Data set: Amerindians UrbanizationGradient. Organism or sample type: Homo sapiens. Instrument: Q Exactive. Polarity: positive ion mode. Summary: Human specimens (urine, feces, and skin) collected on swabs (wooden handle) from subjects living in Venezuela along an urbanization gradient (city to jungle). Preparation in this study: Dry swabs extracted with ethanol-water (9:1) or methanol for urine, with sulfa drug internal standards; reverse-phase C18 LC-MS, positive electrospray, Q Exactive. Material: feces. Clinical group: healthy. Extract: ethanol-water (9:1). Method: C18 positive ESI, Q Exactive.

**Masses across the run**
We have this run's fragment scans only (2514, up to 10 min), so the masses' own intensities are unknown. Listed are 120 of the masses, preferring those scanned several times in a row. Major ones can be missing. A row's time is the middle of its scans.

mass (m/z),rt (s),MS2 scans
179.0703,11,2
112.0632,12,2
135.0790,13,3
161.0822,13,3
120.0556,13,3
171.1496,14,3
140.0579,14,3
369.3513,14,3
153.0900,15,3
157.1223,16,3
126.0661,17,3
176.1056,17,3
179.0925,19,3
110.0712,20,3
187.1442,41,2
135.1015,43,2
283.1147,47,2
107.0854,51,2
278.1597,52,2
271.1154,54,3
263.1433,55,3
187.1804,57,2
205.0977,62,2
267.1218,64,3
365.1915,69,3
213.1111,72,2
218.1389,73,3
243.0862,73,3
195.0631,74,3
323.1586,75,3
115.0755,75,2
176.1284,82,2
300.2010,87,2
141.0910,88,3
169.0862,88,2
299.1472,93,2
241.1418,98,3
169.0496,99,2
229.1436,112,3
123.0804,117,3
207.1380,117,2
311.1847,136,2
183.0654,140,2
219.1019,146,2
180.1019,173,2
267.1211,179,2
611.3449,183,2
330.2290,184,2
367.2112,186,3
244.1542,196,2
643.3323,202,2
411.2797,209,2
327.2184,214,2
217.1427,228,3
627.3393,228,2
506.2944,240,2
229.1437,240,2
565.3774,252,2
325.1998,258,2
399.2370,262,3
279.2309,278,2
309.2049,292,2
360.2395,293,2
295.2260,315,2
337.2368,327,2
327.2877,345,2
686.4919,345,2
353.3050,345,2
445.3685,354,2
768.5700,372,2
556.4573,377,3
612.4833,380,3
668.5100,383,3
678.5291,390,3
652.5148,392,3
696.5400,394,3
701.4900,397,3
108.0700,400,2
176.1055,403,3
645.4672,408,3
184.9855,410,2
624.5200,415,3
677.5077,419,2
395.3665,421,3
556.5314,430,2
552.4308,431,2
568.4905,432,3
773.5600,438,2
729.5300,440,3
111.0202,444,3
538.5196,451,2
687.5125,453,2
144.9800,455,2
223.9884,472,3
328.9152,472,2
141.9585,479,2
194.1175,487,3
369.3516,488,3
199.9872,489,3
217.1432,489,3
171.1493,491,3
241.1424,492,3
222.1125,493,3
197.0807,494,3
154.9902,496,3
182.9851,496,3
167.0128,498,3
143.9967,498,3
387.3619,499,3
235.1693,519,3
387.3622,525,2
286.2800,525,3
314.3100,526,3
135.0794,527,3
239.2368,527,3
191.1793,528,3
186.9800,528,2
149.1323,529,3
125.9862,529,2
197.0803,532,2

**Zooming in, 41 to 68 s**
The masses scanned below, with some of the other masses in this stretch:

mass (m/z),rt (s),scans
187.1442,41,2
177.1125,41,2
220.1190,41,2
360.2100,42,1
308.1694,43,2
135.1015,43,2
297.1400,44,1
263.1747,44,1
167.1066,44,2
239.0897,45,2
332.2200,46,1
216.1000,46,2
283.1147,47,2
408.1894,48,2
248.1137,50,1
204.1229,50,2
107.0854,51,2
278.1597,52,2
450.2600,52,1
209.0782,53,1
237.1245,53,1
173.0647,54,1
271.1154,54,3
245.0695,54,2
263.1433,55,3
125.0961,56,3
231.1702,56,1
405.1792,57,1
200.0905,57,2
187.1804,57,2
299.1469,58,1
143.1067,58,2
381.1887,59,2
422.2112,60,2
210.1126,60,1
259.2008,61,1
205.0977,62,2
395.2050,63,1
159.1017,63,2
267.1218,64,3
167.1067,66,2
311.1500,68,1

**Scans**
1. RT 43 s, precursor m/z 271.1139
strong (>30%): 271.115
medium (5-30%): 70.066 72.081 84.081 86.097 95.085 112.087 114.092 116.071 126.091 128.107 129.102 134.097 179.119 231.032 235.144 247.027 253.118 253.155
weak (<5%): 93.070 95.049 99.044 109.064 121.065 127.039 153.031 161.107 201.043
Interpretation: Fragments with one fitting formula: 112.087 C5H10N3+, 95.085 C7H11+, 93.070 C7H9+, 70.066 C4H8N+. Commonly read as 70.066 (proline immonium), though other structures fit. No formula scored well. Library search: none.

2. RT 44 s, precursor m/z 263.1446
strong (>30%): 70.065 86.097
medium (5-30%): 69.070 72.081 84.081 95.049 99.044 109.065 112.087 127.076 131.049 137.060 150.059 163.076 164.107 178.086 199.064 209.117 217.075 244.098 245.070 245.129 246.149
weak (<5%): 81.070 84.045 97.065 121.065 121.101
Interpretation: Fragments with one fitting formula: 127.076 C7H11O2+, 95.049 C6H7O+, 84.081 C5H10N+, 72.081 C4H10N+, 70.065 C4H8N+, 69.070 C5H9+. Commonly read as 84.081 (lysine or pipecolate immonium), 70.065 (proline immonium), though other structures fit. No formula scored well. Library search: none.

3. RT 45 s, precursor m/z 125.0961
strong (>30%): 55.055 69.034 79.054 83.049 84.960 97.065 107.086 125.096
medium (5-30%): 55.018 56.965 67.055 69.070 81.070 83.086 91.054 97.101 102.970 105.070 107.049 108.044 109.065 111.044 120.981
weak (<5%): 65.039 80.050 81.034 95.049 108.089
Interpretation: Best ion formula, uncertain: C8H13O+. Possibly formed in the source. Estimated probability 0.89.
Peak assignments: m/z 55.018 C3H3O+ loss of C5H10; m/z 55.055 C4H7+ loss of C4H6O; m/z 67.055 C5H7+ loss of C3H6O; m/z 69.034 C4H5O+ loss of C4H8; m/z 69.070 C5H9+ loss of C3H4O; m/z 79.054 C6H7+ loss of C2H6O; m/z 81.070 C6H9+ loss of C2H4O; m/z 83.049 C5H7O+ loss of C3H6; m/z 83.086 C6H11+ loss of C2H2O; m/z 91.054 C7H7+; m/z 95.049 C6H7O+ loss of C2H6; m/z 97.065 C6H9O+ loss of C2H4; m/z 97.101 C7H13+ loss of CO; m/z 107.086 C8H11+ loss of H2O; m/z 109.065 C7H9O+ loss of CH4

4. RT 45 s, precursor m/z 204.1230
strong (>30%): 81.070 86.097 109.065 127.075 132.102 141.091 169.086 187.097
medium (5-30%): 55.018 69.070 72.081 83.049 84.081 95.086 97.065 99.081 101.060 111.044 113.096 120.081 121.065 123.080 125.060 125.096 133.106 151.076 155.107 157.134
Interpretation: The ion is C9H18NO4+. Estimated probability 1.00.
Peak assignments: m/z 55.018 C3H3O+; m/z 69.070 C5H9+; m/z 81.070 C6H9+; m/z 83.049 C5H7O+; m/z 95.086 C7H11+; m/z 97.065 C6H9O+; m/z 99.081 C6H11O+; m/z 101.060 C5H9O2+; m/z 109.065 C7H9O+; m/z 111.044 C6H7O2+; m/z 113.096 C7H13O+ loss of C2H5NO3; m/z 121.065 C8H9O+; m/z 125.060 C7H9O2+; m/z 127.075 C7H11O2+ loss of C2H7NO2; m/z 141.091 C8H13O2+ loss of CH5NO2; m/z 151.076 C9H11O2+ loss of 2 H2O + NH3; m/z 169.086 C9H13O3+ loss of H2O + NH3; m/z 187.097 C9H15O4+ loss of NH3

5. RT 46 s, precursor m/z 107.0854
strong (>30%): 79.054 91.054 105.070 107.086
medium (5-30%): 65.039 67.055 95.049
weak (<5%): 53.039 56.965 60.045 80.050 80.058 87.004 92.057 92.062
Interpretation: The ion is C8H11+. Estimated probability 1.00.
Peak assignments: m/z 65.039 C5H5+ loss of C3H6; m/z 67.055 C5H7+ loss of C3H4; m/z 79.054 C6H7+ loss of C2H4; m/z 91.054 C7H7+ loss of CH4; m/z 107.086 C8H11+ precursor

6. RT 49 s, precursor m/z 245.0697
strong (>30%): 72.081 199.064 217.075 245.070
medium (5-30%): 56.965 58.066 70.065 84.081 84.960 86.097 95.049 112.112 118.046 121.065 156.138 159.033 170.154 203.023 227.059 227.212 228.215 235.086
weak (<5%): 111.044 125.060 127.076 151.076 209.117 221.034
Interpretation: Mass differences fit H2O to 227.059, CO to 217.075, CH2O2 to 199.064. Fragments with one fitting formula: 121.065 C8H9O+, 112.112 C7H14N+, 86.097 C5H12N+, 84.081 C5H10N+, 72.081 C4H10N+, 70.065 C4H8N+, 58.066 C3H8N+. Commonly read as 86.097 (leucine or isoleucine immonium), though other structures fit. Formula candidates: C10H14ClN2O3+ 0.10. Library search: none.

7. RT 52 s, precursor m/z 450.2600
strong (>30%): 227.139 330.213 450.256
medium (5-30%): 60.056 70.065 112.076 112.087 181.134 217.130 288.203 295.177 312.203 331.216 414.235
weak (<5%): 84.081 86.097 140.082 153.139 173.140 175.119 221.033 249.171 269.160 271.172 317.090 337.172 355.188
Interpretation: Fragments with one fitting formula: 112.087 C5H10N3+, 70.065 C4H8N+. Commonly read as 70.065 (proline immonium), though other structures fit. No formula scored well. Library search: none.

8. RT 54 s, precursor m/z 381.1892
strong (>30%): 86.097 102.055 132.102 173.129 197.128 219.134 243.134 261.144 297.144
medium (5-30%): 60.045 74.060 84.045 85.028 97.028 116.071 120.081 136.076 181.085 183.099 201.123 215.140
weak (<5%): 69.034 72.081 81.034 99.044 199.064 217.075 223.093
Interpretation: Likely formula C15H28N2O9 ([M+H]+, ion C15H29N2O9+). Estimated probability 0.87.
Peak assignments: m/z 60.045 C2H6NO+; m/z 69.034 C4H5O+; m/z 72.081 C4H10N+; m/z 74.060 C3H8NO+; m/z 81.034 C5H5O+; m/z 84.045 C4H6NO+; m/z 85.028 C4H5O2+; m/z 86.097 C5H12N+; m/z 97.028 C5H5O2+; m/z 99.044 C5H7O2+; m/z 102.055 C4H8NO2+; m/z 116.071 C5H10NO2+; m/z 120.081 C8H10N+; m/z 132.102 C6H14NO2+; m/z 136.076 C8H10NO+; m/z 173.129 C8H17N2O2+; m/z 197.128 C10H17N2O2+; m/z 201.123 C9H17N2O3+; m/z 215.140 C10H19N2O3+; m/z 219.134 C9H19N2O4+; m/z 223.093 C7H15N2O6+; m/z 243.134 C11H19N2O4+; m/z 261.144 C11H21N2O5+; m/z 297.144 C14H21N2O5+

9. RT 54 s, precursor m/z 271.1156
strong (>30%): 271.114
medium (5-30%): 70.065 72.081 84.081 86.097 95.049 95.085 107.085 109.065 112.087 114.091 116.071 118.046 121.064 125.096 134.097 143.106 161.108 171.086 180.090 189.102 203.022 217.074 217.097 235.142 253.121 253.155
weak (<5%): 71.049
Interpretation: Fragments with one fitting formula: 161.108 C10H13N2+, 134.097 C9H12N+, 116.071 C5H10NO2+, 112.087 C5H10N3+, 107.085 C8H11+, 95.085 C7H11+, 86.097 C5H12N+, 84.081 C5H10N+, 72.081 C4H10N+, 71.049 C4H7O+, 70.065 C4H8N+. Commonly read as 86.097 (leucine or isoleucine immonium), 84.081 (lysine or pipecolate immonium), 70.065 (proline immonium), though other structures fit. No formula scored well. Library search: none.

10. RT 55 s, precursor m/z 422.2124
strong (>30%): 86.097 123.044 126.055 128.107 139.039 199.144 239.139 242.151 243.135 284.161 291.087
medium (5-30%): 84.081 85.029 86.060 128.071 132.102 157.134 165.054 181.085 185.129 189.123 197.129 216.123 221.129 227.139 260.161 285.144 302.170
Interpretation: Best ion formula, uncertain: C17H32N3O9+. This ion alone may not settle the call. Estimated probability 0.83.
Peak assignments: m/z 84.081 C5H10N+; m/z 85.029 C4H5O2+; m/z 86.060 C4H8NO+; m/z 86.097 C5H12N+; m/z 123.044 C7H7O2+; m/z 126.055 C6H8NO2+; m/z 128.071 C6H10NO2+; m/z 128.107 C7H14NO+; m/z 132.102 C6H14NO2+; m/z 139.039 C7H7O3+; m/z 157.134 C8H17N2O+; m/z 165.054 C9H9O3+; m/z 181.085 C10H13O3+; m/z 185.129 C9H17N2O2+; m/z 189.123 C8H17N2O3+; m/z 197.129 C10H17N2O2+; m/z 199.144 C10H19N2O2+; m/z 216.123 C10H18NO4+; m/z 221.129 C12H17N2O2+; m/z 227.139 C11H19N2O3+; m/z 239.139 C12H19N2O3+; m/z 243.135 C11H19N2O4+; m/z 260.161 C11H22N3O4+; m/z 284.161 C13H22N3O4+; m/z 285.144 C13H21N2O5+; m/z 302.170 C13H24N3O5+

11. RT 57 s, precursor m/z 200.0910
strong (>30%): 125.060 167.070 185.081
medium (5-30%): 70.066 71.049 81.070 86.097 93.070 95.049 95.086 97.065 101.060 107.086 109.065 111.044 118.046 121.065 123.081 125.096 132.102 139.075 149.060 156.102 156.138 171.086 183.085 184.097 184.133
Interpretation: Best ion formula, uncertain: C9H14NO4+. A better scan would help confirm this. Estimated probability 0.81.
Peak assignments: m/z 70.066 C4H8N+; m/z 71.049 C4H7O+; m/z 81.070 C6H9+; m/z 86.097 C5H12N+; m/z 93.070 C7H9+; m/z 95.049 C6H7O+; m/z 95.086 C7H11+; m/z 97.065 C6H9O+; m/z 101.060 C5H9O2+ loss of C4H5NO2; m/z 107.086 C8H11+ loss of CH3NO4; m/z 109.065 C7H9O+ loss of C2H5NO3; m/z 111.044 C6H7O2+ loss of C3H7NO2; m/z 121.065 C8H9O+ loss of CH5NO3; m/z 125.060 C7H9O2+ loss of C2H5NO2; m/z 139.075 C8H11O2+ loss of CH3NO2; m/z 156.102 C8H14NO2+ loss of CO2

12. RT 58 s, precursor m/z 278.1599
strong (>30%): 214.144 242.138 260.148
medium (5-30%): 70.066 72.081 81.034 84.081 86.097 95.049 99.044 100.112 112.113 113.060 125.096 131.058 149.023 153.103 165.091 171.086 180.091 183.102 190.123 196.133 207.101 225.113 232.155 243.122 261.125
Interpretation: Likely formula C12H23NO6 ([M+H]+, ion C12H24NO6+). Estimated probability 0.94.
Peak assignments: m/z 70.066 C4H8N+; m/z 72.081 C4H10N+; m/z 81.034 C5H5O+; m/z 84.081 C5H10N+; m/z 86.097 C5H12N+; m/z 95.049 C6H7O+; m/z 99.044 C5H7O2+; m/z 100.112 C6H14N+; m/z 112.113 C7H14N+; m/z 113.060 C6H9O2+; m/z 149.023 C8H5O3+; m/z 165.091 C10H13O2+; m/z 183.102 C10H15O3+; m/z 196.133 C11H18NO2+; m/z 207.101 C12H15O3+; m/z 214.144 C11H20NO3+ loss of CH2O2 + H2O; m/z 225.113 C12H17O4+ loss of 2 H2O + NH3; m/z 232.155 C11H22NO4+ loss of CH2O2; m/z 242.138 C12H20NO4+ loss of 2 H2O; m/z 243.122 C12H19O5+ loss of H2O + NH3; m/z 260.148 C12H22NO5+ loss of H2O

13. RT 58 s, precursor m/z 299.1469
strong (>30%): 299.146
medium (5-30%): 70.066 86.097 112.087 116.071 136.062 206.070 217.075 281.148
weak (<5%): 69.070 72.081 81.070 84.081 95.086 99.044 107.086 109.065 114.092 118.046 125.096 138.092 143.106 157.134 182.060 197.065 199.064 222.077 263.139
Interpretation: Fragments with one fitting formula: 157.134 C8H17N2O+, 138.092 C8H12NO+, 116.071 C5H10NO2+, 114.092 C6H12NO+, 112.087 C5H10N3+, 109.065 C7H9O+, 107.086 C8H11+, 95.086 C7H11+, 86.097 C5H12N+, 84.081 C5H10N+, 81.070 C6H9+, 72.081 C4H10N+, 70.066 C4H8N+, 69.070 C5H9+. Commonly read as 86.097 (leucine or isoleucine immonium), 70.066 (proline immonium), though other structures fit. No formula scored well. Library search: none.

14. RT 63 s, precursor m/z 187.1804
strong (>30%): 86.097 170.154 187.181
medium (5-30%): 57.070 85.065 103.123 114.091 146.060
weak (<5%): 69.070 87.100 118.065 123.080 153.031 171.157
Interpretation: Likely formula C10H22N2O ([M+H]+, ion C10H23N2O+). Estimated probability 0.97.
Peak assignments: m/z 57.070 C4H9+; m/z 85.065 C5H9O+; m/z 86.097 C5H12N+; m/z 103.123 C5H15N2+ loss of C5H8O; m/z 114.091 C6H12NO+ loss of C4H11N; m/z 170.154 C10H20NO+ loss of NH3; m/z 187.181 C10H23N2O+ precursor

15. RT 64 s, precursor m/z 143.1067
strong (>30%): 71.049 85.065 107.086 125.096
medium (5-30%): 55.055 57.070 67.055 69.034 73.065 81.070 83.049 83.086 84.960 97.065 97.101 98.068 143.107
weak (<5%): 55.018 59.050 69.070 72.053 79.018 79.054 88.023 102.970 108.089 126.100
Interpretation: Likely formula C8H14O2 ([M+H]+, ion C8H15O2+). Estimated probability 0.89.
Peak assignments: m/z 55.055 C4H7+ loss of C4H8O2; m/z 57.070 C4H9+ loss of C4H6O2; m/z 67.055 C5H7+ loss of C3H8O2; m/z 69.034 C4H5O+ loss of C4H10O; m/z 71.049 C4H7O+ loss of C4H8O; m/z 73.065 C4H9O+ loss of C4H6O; m/z 79.054 C6H7+; m/z 81.070 C6H9+ loss of C2H6O2; m/z 83.049 C5H7O+ loss of C3H8O; m/z 83.086 C6H11+ loss of C2H4O2; m/z 85.065 C5H9O+ loss of C3H6O; m/z 97.065 C6H9O+ loss of C2H6O; m/z 97.101 C7H13+ loss of CH2O2; m/z 107.086 C8H11+ loss of 2 H2O; m/z 143.107 C8H15O2+ precursor

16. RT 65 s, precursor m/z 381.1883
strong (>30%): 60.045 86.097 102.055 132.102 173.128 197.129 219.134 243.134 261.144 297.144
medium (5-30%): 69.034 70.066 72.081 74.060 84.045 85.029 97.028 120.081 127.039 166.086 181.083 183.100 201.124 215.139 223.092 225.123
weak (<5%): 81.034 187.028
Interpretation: Likely formula C15H28N2O9 ([M+H]+, ion C15H29N2O9+). Estimated probability 0.87.
Peak assignments: m/z 60.045 C2H6NO+; m/z 69.034 C4H5O+; m/z 70.066 C4H8N+; m/z 72.081 C4H10N+; m/z 74.060 C3H8NO+; m/z 84.045 C4H6NO+; m/z 85.029 C4H5O2+; m/z 86.097 C5H12N+; m/z 97.028 C5H5O2+; m/z 102.055 C4H8NO2+; m/z 120.081 C8H10N+; m/z 127.039 C6H7O3+; m/z 132.102 C6H14NO2+; m/z 166.086 C9H12NO2+; m/z 173.128 C8H17N2O2+; m/z 197.129 C10H17N2O2+; m/z 201.124 C9H17N2O3+; m/z 215.139 C10H19N2O3+; m/z 219.134 C9H19N2O4+; m/z 223.092 C7H15N2O6+; m/z 243.134 C11H19N2O4+; m/z 261.144 C11H21N2O5+; m/z 297.144 C14H21N2O5+

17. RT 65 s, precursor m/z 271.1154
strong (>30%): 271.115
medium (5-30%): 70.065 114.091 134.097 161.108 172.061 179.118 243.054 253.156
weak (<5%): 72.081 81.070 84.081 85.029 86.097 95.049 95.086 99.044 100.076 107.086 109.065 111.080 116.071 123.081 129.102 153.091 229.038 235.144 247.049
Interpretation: Fragments with one fitting formula: 161.108 C10H13N2+, 134.097 C9H12N+, 129.102 C6H13N2O+, 116.071 C5H10NO2+, 114.091 C6H12NO+, 111.080 C7H11O+, 109.065 C7H9O+, 107.086 C8H11+, 100.076 C5H10NO+, 99.044 C5H7O2+, 95.086 C7H11+, 95.049 C6H7O+, 86.097 C5H12N+, 85.029 C4H5O2+, 84.081 C5H10N+, 81.070 C6H9+, 72.081 C4H10N+, 70.065 C4H8N+. Commonly read as 86.097 (leucine or isoleucine immonium), 70.065 (proline immonium), though other structures fit. No formula scored well. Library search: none.

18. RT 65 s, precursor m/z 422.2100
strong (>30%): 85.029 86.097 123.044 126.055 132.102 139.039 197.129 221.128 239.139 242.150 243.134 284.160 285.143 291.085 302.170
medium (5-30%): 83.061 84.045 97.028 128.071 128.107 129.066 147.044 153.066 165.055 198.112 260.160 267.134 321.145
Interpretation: Fragments with one fitting formula: 153.066 C7H9N2O2+, 139.039 C7H7O3+, 132.102 C6H14NO2+, 129.066 C5H9N2O2+, 128.071 C6H10NO2+, 126.055 C6H8NO2+, 123.044 C7H7O2+, 86.097 C5H12N+, 85.029 C4H5O2+, 84.045 C4H6NO+, 83.061 C4H7N2+. Commonly read as 86.097 (leucine or isoleucine immonium), 84.045 (glutamate or glutamine fragment), though other structures fit. Formula candidates: C21H32N3O4S+ 0.37. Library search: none.

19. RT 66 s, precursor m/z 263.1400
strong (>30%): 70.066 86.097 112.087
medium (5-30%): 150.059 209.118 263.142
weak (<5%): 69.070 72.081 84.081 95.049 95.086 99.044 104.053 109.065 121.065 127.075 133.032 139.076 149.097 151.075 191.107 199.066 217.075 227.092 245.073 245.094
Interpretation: Best ion formula, uncertain: C14H19N2O3+. Possibly formed in the source. Estimated probability 0.70.
Peak assignments: m/z 69.070 C5H9+; m/z 70.066 C4H8N+; m/z 86.097 C5H12N+; m/z 127.075 C7H11O2+; m/z 151.075 C9H11O2+; m/z 209.118 C12H17O3+ loss of C2H2N2; m/z 263.142 C14H19N2O3+ precursor

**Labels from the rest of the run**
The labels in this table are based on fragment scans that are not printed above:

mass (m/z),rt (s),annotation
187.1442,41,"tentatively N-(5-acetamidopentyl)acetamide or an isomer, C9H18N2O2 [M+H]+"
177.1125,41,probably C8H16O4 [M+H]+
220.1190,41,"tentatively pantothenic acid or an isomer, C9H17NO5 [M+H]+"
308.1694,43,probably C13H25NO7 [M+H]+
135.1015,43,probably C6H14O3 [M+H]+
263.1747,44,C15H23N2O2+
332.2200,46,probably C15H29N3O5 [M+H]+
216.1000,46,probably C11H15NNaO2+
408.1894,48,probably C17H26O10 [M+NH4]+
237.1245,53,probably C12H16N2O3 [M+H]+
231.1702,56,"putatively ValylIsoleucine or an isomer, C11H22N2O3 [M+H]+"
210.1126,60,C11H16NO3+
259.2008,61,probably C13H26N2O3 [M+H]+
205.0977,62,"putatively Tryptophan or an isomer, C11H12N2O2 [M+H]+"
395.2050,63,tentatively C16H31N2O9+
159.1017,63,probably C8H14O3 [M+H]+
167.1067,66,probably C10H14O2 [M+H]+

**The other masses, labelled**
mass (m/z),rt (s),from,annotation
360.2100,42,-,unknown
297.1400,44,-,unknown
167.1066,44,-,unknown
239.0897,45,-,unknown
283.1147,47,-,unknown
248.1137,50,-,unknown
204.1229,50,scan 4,C9H18NO4+
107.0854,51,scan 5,C8H11+
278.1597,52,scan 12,probably C12H23NO6 [M+H]+
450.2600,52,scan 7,unknown
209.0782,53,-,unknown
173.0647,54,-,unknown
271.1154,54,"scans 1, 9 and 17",unknown
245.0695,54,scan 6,unknown
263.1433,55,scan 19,tentatively C14H19N2O3+
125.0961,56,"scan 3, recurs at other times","tentatively C8H13O+ (perhaps background, or a peak's tail)"
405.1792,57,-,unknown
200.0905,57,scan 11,tentatively C9H14NO4+
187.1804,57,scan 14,probably C10H22N2O [M+H]+
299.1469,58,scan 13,unknown
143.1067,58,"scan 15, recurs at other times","probably C8H14O2 [M+H]+ (perhaps background, or a peak's tail)"
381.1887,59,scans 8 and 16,probably C15H28N2O9 [M+H]+
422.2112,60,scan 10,tentatively C17H32N3O9+
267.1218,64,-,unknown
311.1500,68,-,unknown